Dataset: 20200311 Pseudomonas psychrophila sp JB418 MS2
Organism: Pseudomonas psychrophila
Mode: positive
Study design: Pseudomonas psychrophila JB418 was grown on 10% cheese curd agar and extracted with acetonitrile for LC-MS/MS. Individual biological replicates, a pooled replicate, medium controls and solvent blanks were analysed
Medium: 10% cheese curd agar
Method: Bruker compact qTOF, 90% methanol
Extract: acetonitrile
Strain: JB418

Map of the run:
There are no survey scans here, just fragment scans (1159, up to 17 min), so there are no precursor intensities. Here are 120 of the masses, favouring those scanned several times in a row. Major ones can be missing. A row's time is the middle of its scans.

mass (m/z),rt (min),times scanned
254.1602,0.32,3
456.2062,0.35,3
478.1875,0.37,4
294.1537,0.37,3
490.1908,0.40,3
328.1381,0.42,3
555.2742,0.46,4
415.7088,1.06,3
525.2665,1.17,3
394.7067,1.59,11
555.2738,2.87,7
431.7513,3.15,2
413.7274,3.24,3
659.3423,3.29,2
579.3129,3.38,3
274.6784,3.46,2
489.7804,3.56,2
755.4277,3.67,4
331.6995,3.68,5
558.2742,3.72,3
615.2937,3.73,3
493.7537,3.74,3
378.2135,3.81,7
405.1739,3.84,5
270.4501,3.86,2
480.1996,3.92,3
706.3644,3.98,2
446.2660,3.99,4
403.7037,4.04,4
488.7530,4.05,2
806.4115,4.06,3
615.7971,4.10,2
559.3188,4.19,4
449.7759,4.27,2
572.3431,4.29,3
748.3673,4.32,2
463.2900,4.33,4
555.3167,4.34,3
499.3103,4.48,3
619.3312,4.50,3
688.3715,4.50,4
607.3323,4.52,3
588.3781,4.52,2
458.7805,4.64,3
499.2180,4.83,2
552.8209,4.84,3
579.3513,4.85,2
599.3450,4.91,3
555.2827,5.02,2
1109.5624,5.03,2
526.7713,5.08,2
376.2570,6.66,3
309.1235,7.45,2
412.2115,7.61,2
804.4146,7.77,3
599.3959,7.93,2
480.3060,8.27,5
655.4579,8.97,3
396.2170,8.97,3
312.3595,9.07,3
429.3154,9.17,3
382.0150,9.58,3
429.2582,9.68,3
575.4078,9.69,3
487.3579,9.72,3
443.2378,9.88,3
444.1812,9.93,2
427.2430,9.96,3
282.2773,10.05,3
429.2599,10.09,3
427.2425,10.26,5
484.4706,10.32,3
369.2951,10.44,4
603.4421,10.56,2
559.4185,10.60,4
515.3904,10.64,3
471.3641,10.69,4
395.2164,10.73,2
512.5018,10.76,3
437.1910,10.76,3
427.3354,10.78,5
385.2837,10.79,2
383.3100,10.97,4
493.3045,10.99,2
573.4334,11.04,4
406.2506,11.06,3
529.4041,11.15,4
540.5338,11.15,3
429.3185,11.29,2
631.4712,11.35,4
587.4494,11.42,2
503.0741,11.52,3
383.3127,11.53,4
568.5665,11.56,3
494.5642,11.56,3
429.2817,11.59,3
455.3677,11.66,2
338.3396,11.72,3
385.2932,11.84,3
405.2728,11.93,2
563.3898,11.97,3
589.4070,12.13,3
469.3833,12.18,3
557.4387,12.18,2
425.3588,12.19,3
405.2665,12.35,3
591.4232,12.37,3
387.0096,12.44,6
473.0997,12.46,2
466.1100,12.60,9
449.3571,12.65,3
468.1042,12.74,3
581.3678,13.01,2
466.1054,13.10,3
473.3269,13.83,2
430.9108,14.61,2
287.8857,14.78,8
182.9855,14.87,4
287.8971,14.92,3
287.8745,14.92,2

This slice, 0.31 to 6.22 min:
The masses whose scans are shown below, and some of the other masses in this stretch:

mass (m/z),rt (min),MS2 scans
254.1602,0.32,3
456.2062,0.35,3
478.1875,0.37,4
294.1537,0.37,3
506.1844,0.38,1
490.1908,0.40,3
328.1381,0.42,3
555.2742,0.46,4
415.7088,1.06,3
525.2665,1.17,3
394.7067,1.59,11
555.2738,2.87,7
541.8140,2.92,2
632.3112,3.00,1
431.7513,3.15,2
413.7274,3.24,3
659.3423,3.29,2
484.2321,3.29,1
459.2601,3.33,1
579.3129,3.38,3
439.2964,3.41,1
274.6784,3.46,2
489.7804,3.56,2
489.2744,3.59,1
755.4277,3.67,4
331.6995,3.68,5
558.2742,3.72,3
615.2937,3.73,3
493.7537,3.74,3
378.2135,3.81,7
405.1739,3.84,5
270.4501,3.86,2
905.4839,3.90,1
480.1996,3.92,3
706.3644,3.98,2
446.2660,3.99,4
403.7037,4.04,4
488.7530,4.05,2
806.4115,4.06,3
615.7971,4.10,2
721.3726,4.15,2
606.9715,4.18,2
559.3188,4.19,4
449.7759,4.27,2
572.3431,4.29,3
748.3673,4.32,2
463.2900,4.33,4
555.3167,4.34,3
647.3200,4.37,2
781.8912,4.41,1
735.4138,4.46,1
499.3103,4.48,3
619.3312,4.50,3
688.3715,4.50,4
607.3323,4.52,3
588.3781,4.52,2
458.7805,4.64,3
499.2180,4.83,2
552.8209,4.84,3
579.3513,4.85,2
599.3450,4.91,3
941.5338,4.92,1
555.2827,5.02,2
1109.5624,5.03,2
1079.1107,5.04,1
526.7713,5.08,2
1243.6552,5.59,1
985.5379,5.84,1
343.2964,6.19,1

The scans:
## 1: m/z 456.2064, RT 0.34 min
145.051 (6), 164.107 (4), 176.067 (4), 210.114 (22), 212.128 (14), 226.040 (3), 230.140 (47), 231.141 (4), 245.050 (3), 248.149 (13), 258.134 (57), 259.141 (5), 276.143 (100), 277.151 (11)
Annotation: Likely formula C18H33NO12 ([M+H]+, ion C18H34NO12+).
Annotated peaks:
  m/z 164.107 C10H14NO+
  m/z 212.128 C11H18NO3+
  m/z 230.140 C11H20NO4+
  m/z 248.149 C11H22NO5+
  m/z 258.134 C12H20NO5+
  m/z 276.143 C12H22NO6+
Ranked candidates for C18H33NO12 [M+H]+:
  CC(C)CC(NCC1(O)OCC(O)C(OC2OC(CO)C(O)C(O)C2O)C1O)C(=O)O, p=10%
  not listed, p=90%

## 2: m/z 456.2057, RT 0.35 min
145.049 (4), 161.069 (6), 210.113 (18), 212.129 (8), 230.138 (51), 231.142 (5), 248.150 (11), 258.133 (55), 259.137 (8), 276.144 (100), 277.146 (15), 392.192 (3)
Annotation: Likely formula C18H33NO12 ([M+H]+, ion C18H34NO12+).
Annotated peaks:
  m/z 210.113 C11H16NO3+
  m/z 212.129 C11H18NO3+
  m/z 230.138 C11H20NO4+
  m/z 248.150 C11H22NO5+
  m/z 258.133 C12H20NO5+
  m/z 276.144 C12H22NO6+
Ranked candidates for C18H33NO12 [M+H]+:
  CC(C)CC(NCC1(O)OCC(O)C(OC2OC(CO)C(O)C(O)C2O)C1O)C(=O)O, p=10%
  not listed, p=90%

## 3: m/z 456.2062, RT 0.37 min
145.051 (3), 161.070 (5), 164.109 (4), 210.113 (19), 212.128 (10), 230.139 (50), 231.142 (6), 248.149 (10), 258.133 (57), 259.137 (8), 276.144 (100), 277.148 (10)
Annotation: Likely formula C18H33NO12 ([M+H]+, ion C18H34NO12+).
Annotated peaks:
  m/z 210.113 C11H16NO3+
  m/z 212.128 C11H18NO3+
  m/z 230.139 C11H20NO4+
  m/z 248.149 C11H22NO5+
  m/z 258.133 C12H20NO5+
  m/z 276.144 C12H22NO6+
Ranked candidates for C18H33NO12 [M+H]+:
  CC(C)CC(NCC1(O)OCC(O)C(OC2OC(CO)C(O)C(O)C2O)C1O)C(=O)O, p=10%
  not listed, p=90%

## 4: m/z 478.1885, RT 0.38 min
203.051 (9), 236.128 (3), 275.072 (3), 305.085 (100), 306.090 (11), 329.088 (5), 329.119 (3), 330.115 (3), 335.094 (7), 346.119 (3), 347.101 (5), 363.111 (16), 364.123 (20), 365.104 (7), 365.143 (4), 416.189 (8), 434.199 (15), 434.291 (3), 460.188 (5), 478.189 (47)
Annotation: Comes out with scan 1, and together they fit one molecule, C18H33NO12, as [M+H]+ there and [M+Na]+ here. So this ion is probably C18H33NNaO12+.
Annotated peaks:
  m/z 335.094 C11H20NaO10+
  m/z 365.104 C12H22NaO11+
  m/z 416.189 C17H31NNaO9+
  m/z 434.199 C17H33NNaO10+
  m/z 478.189 C18H33NNaO12+ precursor

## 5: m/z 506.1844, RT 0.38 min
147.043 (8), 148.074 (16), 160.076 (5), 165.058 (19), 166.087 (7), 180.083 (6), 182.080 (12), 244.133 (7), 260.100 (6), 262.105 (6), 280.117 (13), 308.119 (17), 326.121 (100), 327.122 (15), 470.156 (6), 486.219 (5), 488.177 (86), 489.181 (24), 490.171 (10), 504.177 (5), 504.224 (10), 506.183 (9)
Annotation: Formula only (level 4): C21H22F3N9O3, [M+H]+.
Annotated peaks:
  m/z 165.058 C4H7F2N4O+
  m/z 488.177 C21H21F3N9O2+

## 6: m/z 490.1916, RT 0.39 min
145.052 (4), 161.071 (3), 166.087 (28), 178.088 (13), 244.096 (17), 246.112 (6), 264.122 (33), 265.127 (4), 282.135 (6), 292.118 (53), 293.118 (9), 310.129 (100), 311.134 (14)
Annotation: Likely formula C21H31NO12 ([M+H]+, ion C21H32NO12+). Class: Carboxylic acids and derivatives.
Annotated peaks:
  m/z 244.096 C14H14NO3+
  m/z 246.112 C14H16NO3+
  m/z 264.122 C14H18NO4+
  m/z 282.135 C14H20NO5+
  m/z 292.118 C15H18NO5+
  m/z 310.129 C15H20NO6+
Ranked candidates for C21H31NO12 [M+H]+:
  O=C(O)C(Cc1ccccc1)NCC1(O)OCC(O)C(OC2OC(CO)C(O)C(O)C2O)C1O, p=24%
  O=C(O)C(Cc1ccccc1)NCC1(O)OC(CO)C(OC2OC(CO)C(O)C(O)C2O)C1O (in silico), p=6%
  not listed, p=70%

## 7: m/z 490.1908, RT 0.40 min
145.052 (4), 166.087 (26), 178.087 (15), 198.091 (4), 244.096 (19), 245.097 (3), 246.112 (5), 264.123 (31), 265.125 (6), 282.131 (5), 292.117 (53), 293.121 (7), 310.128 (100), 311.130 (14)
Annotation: Likely formula C21H31NO12 ([M+H]+, ion C21H32NO12+). Class: Carboxylic acids and derivatives.
Annotated peaks:
  m/z 166.087 C9H12NO2+
  m/z 178.087 C10H12NO2+
  m/z 244.096 C14H14NO3+
  m/z 246.112 C14H16NO3+
  m/z 264.123 C14H18NO4+
  m/z 292.117 C15H18NO5+
  m/z 310.128 C15H20NO6+
Ranked candidates for C21H31NO12 [M+H]+:
  O=C(O)C(Cc1ccccc1)NCC1(O)OCC(O)C(OC2OC(CO)C(O)C(O)C2O)C1O, p=24%
  O=C(O)C(Cc1ccccc1)NCC1(O)OC(CO)C(OC2OC(CO)C(O)C(O)C2O)C1O (in silico), p=6%
  not listed, p=70%

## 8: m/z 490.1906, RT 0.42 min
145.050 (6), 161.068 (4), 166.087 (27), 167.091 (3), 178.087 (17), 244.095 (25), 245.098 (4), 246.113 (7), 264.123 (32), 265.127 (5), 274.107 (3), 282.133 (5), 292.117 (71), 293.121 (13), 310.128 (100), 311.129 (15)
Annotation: Likely formula C21H31NO12 ([M+H]+, ion C21H32NO12+). Class: Carboxylic acids and derivatives.
Annotated peaks:
  m/z 145.050 C6H9O4+
  m/z 178.087 C10H12NO2+
  m/z 244.095 C14H14NO3+
  m/z 246.113 C14H16NO3+
  m/z 264.123 C14H18NO4+
  m/z 282.133 C14H20NO5+
  m/z 292.117 C15H18NO5+
  m/z 310.128 C15H20NO6+
Ranked candidates for C21H31NO12 [M+H]+:
  O=C(O)C(Cc1ccccc1)NCC1(O)OCC(O)C(OC2OC(CO)C(O)C(O)C2O)C1O, p=24%
  O=C(O)C(Cc1ccccc1)NCC1(O)OC(CO)C(OC2OC(CO)C(O)C(O)C2O)C1O (in silico), p=6%
  not listed, p=70%

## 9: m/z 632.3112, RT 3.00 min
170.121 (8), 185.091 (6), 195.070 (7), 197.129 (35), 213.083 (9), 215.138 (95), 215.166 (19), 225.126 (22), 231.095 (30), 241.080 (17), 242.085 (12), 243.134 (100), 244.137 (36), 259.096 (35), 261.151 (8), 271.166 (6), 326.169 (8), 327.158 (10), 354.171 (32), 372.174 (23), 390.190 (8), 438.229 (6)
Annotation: Likely formula C27H45N5O12 ([M+H]+, ion C27H46N5O12+).
Annotated peaks:
  m/z 185.091 C8H13N2O3+
  m/z 197.129 C10H17N2O2+
  m/z 213.083 C4H13N4O6+
  m/z 215.138 C10H19N2O3+
  m/z 215.166 C12H23O3+
  m/z 225.126 C14H15N3+•
  m/z 231.095 C4H15N4O7+
  m/z 243.134 C11H19N2O4+
  m/z 259.096 C15H15O4+
  m/z 271.166 C13H23N2O4+
  m/z 390.190 C21H28NO6+

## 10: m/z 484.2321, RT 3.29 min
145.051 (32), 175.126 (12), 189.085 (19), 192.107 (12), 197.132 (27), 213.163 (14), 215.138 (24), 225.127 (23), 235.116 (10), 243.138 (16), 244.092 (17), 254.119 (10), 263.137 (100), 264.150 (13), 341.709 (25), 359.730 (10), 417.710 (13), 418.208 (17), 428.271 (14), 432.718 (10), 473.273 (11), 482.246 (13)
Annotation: Best ion formula, uncertain: C27H34NO7+.
Annotated peaks:
  m/z 145.051 C9H7NO+•
  m/z 197.132 C15H17+
  m/z 213.163 C16H21+
  m/z 225.127 C16H17O+
  m/z 243.138 C16H19O2+
  m/z 254.119 C16H16NO2+
  m/z 264.150 C19H20O+•

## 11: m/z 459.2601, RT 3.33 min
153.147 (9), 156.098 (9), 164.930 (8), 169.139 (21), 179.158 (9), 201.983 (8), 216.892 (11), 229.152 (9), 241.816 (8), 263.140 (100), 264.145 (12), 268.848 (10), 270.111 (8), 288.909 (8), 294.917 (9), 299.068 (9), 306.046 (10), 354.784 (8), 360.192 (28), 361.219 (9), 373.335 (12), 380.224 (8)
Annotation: Best ion formula, uncertain: C24H35N4O5+.
Annotated peaks:
  m/z 263.140 C14H19N2O3+
  m/z 360.192 C19H26N3O4+

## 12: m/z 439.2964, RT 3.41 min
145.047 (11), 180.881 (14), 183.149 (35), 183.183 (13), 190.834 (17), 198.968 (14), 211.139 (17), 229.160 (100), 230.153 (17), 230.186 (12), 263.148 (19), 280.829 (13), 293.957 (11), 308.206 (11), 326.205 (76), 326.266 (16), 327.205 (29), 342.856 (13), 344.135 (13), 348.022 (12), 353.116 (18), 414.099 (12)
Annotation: Best ion formula, uncertain: C27H39N2O3+.

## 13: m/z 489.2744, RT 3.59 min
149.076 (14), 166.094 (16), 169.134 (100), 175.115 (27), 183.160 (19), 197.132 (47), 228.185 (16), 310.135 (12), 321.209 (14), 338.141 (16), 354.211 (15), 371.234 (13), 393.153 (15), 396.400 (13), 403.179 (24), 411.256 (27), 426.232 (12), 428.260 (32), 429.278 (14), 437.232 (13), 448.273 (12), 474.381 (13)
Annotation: Low-mass fragments fit 169.134 C9H17N2O+. Candidate ion formulas, none certain: C30H37N2O4+ 0.23. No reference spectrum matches.

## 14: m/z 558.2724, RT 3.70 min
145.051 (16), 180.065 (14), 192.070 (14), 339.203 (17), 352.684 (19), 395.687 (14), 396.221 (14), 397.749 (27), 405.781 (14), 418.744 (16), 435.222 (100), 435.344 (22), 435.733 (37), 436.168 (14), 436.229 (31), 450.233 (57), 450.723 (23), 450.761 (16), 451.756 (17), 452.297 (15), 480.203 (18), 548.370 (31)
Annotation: Mass differences fit C6H10O5 to 396.221. No formula scored well. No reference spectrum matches.

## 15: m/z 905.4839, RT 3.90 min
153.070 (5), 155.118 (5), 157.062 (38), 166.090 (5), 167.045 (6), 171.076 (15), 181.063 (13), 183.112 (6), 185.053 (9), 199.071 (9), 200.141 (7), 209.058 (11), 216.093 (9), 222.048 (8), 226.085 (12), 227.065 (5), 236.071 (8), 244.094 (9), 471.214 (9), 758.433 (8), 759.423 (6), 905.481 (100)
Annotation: Mass differences fit C6H10O4 to 759.423. Low-mass fragments fit 155.118 C8H15N2O+. No formula scored well. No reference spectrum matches.

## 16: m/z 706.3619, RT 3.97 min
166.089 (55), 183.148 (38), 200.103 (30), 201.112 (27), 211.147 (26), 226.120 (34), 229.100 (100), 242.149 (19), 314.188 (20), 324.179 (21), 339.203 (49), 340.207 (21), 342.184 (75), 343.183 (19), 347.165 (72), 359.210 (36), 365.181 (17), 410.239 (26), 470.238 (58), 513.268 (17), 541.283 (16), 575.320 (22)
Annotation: Ion C43H49FN3O5+; neutral C43H48FN3O5, RDBE 21; structure open.
Annotated peaks:
  m/z 166.089 C9H11FN2+•
  m/z 183.148 C10H19N2O+
  m/z 201.112 C10H17O4+
  m/z 211.147 C16H19+
  m/z 226.120 C7H17FN3O4+
  m/z 229.100 C18H13+
  m/z 242.149 C11H20N3O3+
  m/z 324.179 C17H26NO5+
  m/z 339.203 C18H29NO5+•
  m/z 513.268 C36H34FN2+

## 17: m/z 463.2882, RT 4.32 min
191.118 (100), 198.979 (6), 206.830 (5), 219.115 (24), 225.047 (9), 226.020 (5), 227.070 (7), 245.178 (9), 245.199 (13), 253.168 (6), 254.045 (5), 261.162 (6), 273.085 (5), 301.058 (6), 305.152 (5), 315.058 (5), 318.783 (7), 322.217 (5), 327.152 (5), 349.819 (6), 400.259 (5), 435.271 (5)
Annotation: Best ion formula, uncertain: C24H39N4O5+. This scan alone may not settle the call.
Annotated peaks:
  m/z 191.118 C11H15N2O+
  m/z 227.070 C14H11O3+
  m/z 245.199 C16H25N2+
  m/z 254.045 C14H8NO4+
  m/z 305.152 C21H21O2+
  m/z 322.217 C22H28NO+
  m/z 400.259 C23H34N3O3+

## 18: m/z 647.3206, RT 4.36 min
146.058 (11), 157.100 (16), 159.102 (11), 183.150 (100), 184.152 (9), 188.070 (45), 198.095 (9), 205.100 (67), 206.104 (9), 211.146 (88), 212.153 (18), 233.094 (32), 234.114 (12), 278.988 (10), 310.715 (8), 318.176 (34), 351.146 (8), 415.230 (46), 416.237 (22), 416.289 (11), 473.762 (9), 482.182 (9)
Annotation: Likely formula C31H46N6O7S ([M+H]+, ion C31H47N6O7S+).
Annotated peaks:
  m/z 159.102 C8H15O3+
  m/z 183.150 C10H19N2O+
  m/z 188.070 C11H10NO2+
  m/z 198.095 C10H16NOS+
  m/z 234.114 C13H16NO3+

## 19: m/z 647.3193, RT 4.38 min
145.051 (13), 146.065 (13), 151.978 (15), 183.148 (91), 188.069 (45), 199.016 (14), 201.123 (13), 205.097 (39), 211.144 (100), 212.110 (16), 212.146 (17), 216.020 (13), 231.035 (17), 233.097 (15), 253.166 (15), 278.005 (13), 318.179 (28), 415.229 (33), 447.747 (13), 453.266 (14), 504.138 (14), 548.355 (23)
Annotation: Likely formula C31H46N6O7S ([M+H]+, ion C31H47N6O7S+). This scan alone may not settle the call.
Annotated peaks:
  m/z 145.051 C7H5N4+
  m/z 151.978 C4N4OS+•
  m/z 183.148 C10H19N2O+
  m/z 199.016 C7H7N2O3S+
  m/z 201.123 C9H17N2O3+
  m/z 205.097 C11H13N2O2+
  m/z 211.144 C11H19N2O2+
  m/z 212.110 C11H18NOS+
  m/z 253.166 C12H21N4O2+

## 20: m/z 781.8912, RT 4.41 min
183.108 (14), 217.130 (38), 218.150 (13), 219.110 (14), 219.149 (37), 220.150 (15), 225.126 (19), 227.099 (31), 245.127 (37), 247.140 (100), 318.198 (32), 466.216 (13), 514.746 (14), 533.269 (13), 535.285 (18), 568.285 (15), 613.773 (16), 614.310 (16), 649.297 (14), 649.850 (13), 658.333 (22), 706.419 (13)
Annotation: Mass differences fit C5H8O4 to 649.850. No formula scored well. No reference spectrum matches.

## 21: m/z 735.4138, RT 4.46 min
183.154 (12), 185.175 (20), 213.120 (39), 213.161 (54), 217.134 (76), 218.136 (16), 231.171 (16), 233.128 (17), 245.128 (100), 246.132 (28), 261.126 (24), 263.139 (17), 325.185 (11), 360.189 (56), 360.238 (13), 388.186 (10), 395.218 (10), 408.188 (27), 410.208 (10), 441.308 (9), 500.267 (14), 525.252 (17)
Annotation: C42H52FN8O3+ fits the precursor's mass; [M+H]+ of C42H51FN8O3. Structure not assigned.
Annotated peaks:
  m/z 183.154 C12H20F+
  m/z 185.175 C9H21N4+
  m/z 213.161 C11H21N2O2+
  m/z 388.186 C21H22N7O+
  m/z 408.188 C27H23FN3+

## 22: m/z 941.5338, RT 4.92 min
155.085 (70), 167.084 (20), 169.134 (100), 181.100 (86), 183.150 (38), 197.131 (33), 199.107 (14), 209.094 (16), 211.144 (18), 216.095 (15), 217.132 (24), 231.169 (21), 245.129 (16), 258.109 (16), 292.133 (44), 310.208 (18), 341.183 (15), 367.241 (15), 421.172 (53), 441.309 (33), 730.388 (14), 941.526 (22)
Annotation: Low-mass fragments fit 169.134 C9H17N2O+, 155.085 C12H11+. No formula scored well. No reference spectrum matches.

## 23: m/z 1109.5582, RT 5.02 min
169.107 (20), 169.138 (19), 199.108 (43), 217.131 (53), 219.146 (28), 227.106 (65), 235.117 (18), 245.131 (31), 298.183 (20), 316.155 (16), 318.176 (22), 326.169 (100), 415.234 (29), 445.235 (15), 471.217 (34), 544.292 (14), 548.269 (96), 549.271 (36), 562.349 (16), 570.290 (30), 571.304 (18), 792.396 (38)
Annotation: Best ion formula, uncertain: C57H77N10O13+. This scan alone may not settle the call.
Annotated peaks:
  m/z 199.108 C9H15N2O3+
  m/z 227.106 C15H15O2+
  m/z 298.183 C8H24N7O5+
Ranked candidates for C57H76N10O13 [M+H]+:
  CC(NC(=O)C(NC(=O)C(N)Cc1ccccc1)C(C)C)C(=O)N1CCCC1C(=O)NC(Cc1ccccc1)C(=O)N1CCCC1C(=O)NC(CCC(=O)O)C(=O)NC(C(=O)NC(Cc1ccccc1)C(=O)NCC(=O)O)C(C)C, p=10%
  not listed, p=90%

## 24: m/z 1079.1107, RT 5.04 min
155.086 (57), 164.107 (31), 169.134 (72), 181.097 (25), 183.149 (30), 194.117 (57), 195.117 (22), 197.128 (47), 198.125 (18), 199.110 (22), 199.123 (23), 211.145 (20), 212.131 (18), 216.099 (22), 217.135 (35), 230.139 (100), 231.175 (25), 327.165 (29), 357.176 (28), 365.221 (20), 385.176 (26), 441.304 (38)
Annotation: Low-mass fragments fit 155.086 C12H11+. No formula scored well. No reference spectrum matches.

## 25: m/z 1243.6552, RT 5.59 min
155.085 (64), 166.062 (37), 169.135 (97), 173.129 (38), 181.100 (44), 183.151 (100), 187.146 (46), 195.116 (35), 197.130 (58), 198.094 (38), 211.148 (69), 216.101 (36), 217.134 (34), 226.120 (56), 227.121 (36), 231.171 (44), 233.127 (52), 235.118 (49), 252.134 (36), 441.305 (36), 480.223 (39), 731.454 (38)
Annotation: Low-mass fragments fit 169.135 C9H17N2O+, 155.085 C12H11+. No formula scored well. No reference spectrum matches.

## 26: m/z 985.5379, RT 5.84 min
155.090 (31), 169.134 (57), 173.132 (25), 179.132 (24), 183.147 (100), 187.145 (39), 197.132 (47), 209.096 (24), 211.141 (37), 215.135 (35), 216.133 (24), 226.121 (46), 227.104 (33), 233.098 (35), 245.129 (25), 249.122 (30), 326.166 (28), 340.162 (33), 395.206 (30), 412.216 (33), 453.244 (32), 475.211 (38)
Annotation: Low-mass fragments fit 173.132 C13H17+, 169.134 C9H17N2O+. No formula scored well. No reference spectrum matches.

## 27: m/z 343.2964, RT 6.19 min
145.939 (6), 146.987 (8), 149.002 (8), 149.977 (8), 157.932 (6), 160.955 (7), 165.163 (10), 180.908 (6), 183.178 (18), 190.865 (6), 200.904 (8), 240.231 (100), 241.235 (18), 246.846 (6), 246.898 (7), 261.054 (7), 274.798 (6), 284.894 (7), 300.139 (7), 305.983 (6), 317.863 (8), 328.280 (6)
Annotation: Best ion formula, uncertain: C19H39N2O3+. Class: Carboxylic acids and derivatives.
Annotated peaks:
  m/z 165.163 C12H21+
  m/z 240.231 C15H30NO+

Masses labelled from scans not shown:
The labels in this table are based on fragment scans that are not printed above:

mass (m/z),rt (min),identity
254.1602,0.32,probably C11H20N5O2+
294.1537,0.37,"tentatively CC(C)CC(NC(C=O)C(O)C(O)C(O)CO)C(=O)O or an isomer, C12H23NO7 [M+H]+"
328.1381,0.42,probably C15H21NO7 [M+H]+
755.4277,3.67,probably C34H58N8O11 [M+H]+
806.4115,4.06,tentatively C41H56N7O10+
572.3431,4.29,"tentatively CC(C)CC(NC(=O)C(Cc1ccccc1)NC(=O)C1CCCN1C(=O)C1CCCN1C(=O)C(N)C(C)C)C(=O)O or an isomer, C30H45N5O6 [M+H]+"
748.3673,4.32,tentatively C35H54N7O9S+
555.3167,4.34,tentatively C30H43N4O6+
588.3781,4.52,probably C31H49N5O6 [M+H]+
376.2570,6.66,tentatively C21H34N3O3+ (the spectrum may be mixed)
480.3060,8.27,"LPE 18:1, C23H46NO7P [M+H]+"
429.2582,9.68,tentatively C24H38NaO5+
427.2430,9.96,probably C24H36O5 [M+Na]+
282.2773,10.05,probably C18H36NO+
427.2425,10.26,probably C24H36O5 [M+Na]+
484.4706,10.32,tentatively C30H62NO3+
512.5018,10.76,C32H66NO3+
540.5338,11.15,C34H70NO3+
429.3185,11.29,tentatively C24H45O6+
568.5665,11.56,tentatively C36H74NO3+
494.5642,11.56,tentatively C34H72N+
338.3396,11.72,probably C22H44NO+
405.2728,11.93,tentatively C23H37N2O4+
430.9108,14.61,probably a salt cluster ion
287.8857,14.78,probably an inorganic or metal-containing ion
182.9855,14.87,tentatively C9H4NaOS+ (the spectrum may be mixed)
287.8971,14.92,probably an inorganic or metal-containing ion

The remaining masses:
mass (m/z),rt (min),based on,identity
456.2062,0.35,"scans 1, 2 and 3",probably C18H33NO12 [M+H]+
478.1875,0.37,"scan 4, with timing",probably [M+Na]+ of the molecule that gives 456.2062 (C18H33NO12)
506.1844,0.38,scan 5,probably C21H22F3N9O3 [M+H]+
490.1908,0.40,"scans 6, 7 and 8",probably C21H31NO12 [M+H]+
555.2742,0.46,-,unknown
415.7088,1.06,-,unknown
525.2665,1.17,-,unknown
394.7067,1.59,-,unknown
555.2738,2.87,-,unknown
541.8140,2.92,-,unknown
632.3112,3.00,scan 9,probably C27H45N5O12 [M+H]+
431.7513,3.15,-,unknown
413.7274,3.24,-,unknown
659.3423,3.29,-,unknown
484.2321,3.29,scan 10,tentatively C27H34NO7+
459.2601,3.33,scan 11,tentatively C24H35N4O5+
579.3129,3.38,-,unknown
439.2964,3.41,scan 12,tentatively C27H39N2O3+
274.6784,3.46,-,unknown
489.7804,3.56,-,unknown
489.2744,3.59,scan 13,unknown
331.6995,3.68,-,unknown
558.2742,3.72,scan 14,unknown
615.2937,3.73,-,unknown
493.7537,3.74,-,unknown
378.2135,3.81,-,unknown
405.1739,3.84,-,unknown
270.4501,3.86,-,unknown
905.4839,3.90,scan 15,unknown
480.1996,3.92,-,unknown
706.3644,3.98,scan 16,C43H49FN3O5+
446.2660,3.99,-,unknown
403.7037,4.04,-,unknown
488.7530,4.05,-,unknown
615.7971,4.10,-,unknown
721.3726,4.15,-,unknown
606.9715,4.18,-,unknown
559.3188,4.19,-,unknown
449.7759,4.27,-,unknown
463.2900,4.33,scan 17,tentatively C24H39N4O5+
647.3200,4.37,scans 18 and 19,probably C31H46N6O7S [M+H]+
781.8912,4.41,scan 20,unknown
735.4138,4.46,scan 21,probably C42H51FN8O3 [M+H]+
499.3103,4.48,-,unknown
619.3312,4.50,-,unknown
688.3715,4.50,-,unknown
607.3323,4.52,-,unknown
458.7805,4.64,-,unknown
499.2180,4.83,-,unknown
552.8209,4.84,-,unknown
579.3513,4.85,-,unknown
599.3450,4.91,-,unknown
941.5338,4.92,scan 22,unknown
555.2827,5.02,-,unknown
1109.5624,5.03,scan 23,tentatively C57H77N10O13+
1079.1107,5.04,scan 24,unknown
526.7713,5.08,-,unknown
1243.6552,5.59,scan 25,unknown
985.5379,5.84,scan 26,unknown
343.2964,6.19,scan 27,tentatively C19H39N2O3+
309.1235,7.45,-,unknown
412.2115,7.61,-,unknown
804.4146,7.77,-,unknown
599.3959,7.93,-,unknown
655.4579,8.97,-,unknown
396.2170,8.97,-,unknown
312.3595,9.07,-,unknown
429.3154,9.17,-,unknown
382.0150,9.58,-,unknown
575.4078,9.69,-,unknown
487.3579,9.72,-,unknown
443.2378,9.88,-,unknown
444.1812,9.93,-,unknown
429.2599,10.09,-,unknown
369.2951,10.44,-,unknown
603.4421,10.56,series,"probably an ethoxylated polymer, one of a series 44.026 Da apart in neutral mass"
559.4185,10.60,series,"probably an ethoxylated polymer, one of a series 44.026 Da apart in neutral mass"
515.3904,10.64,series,"probably an ethoxylated polymer, one of a series 44.026 Da apart in neutral mass"
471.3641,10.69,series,"probably an ethoxylated polymer, one of a series 44.026 Da apart in neutral mass"
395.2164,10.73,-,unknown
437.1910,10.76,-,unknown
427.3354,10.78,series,"probably an ethoxylated polymer, one of a series 44.026 Da apart in neutral mass"
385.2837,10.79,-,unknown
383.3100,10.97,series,"probably an ethoxylated polymer, one of a series 44.026 Da apart in neutral mass"
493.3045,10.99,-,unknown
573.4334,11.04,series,"probably an ethoxylated polymer, one of a series 44.026 Da apart in neutral mass"
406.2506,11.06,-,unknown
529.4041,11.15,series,"probably an ethoxylated polymer, one of a series 44.026 Da apart in neutral mass"
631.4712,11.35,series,"probably an ethoxylated polymer, one of a series 44.026 Da apart in neutral mass"
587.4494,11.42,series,"probably an ethoxylated polymer, one of a series 44.026 Da apart in neutral mass"
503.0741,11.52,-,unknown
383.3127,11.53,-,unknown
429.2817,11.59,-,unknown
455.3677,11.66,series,"probably an ethoxylated polymer, one of a series 44.026 Da apart in neutral mass"
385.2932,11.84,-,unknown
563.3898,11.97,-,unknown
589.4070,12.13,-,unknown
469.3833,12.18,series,"probably an ethoxylated polymer, one of a series 44.026 Da apart in neutral mass"
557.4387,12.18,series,"probably an ethoxylated polymer, one of a series 44.026 Da apart in neutral mass"
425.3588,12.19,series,"probably an ethoxylated polymer, one of a series 44.026 Da apart in neutral mass"
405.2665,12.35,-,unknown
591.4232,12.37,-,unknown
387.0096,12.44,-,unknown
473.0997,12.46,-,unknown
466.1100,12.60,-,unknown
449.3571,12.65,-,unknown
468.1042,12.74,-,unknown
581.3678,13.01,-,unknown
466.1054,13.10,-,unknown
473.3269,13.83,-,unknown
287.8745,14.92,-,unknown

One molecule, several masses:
- At 0.35 min, 2 masses probably come from one molecule, C18H33NO12: 456.2062 [M+H]+ and 478.1875 [M+Na]+.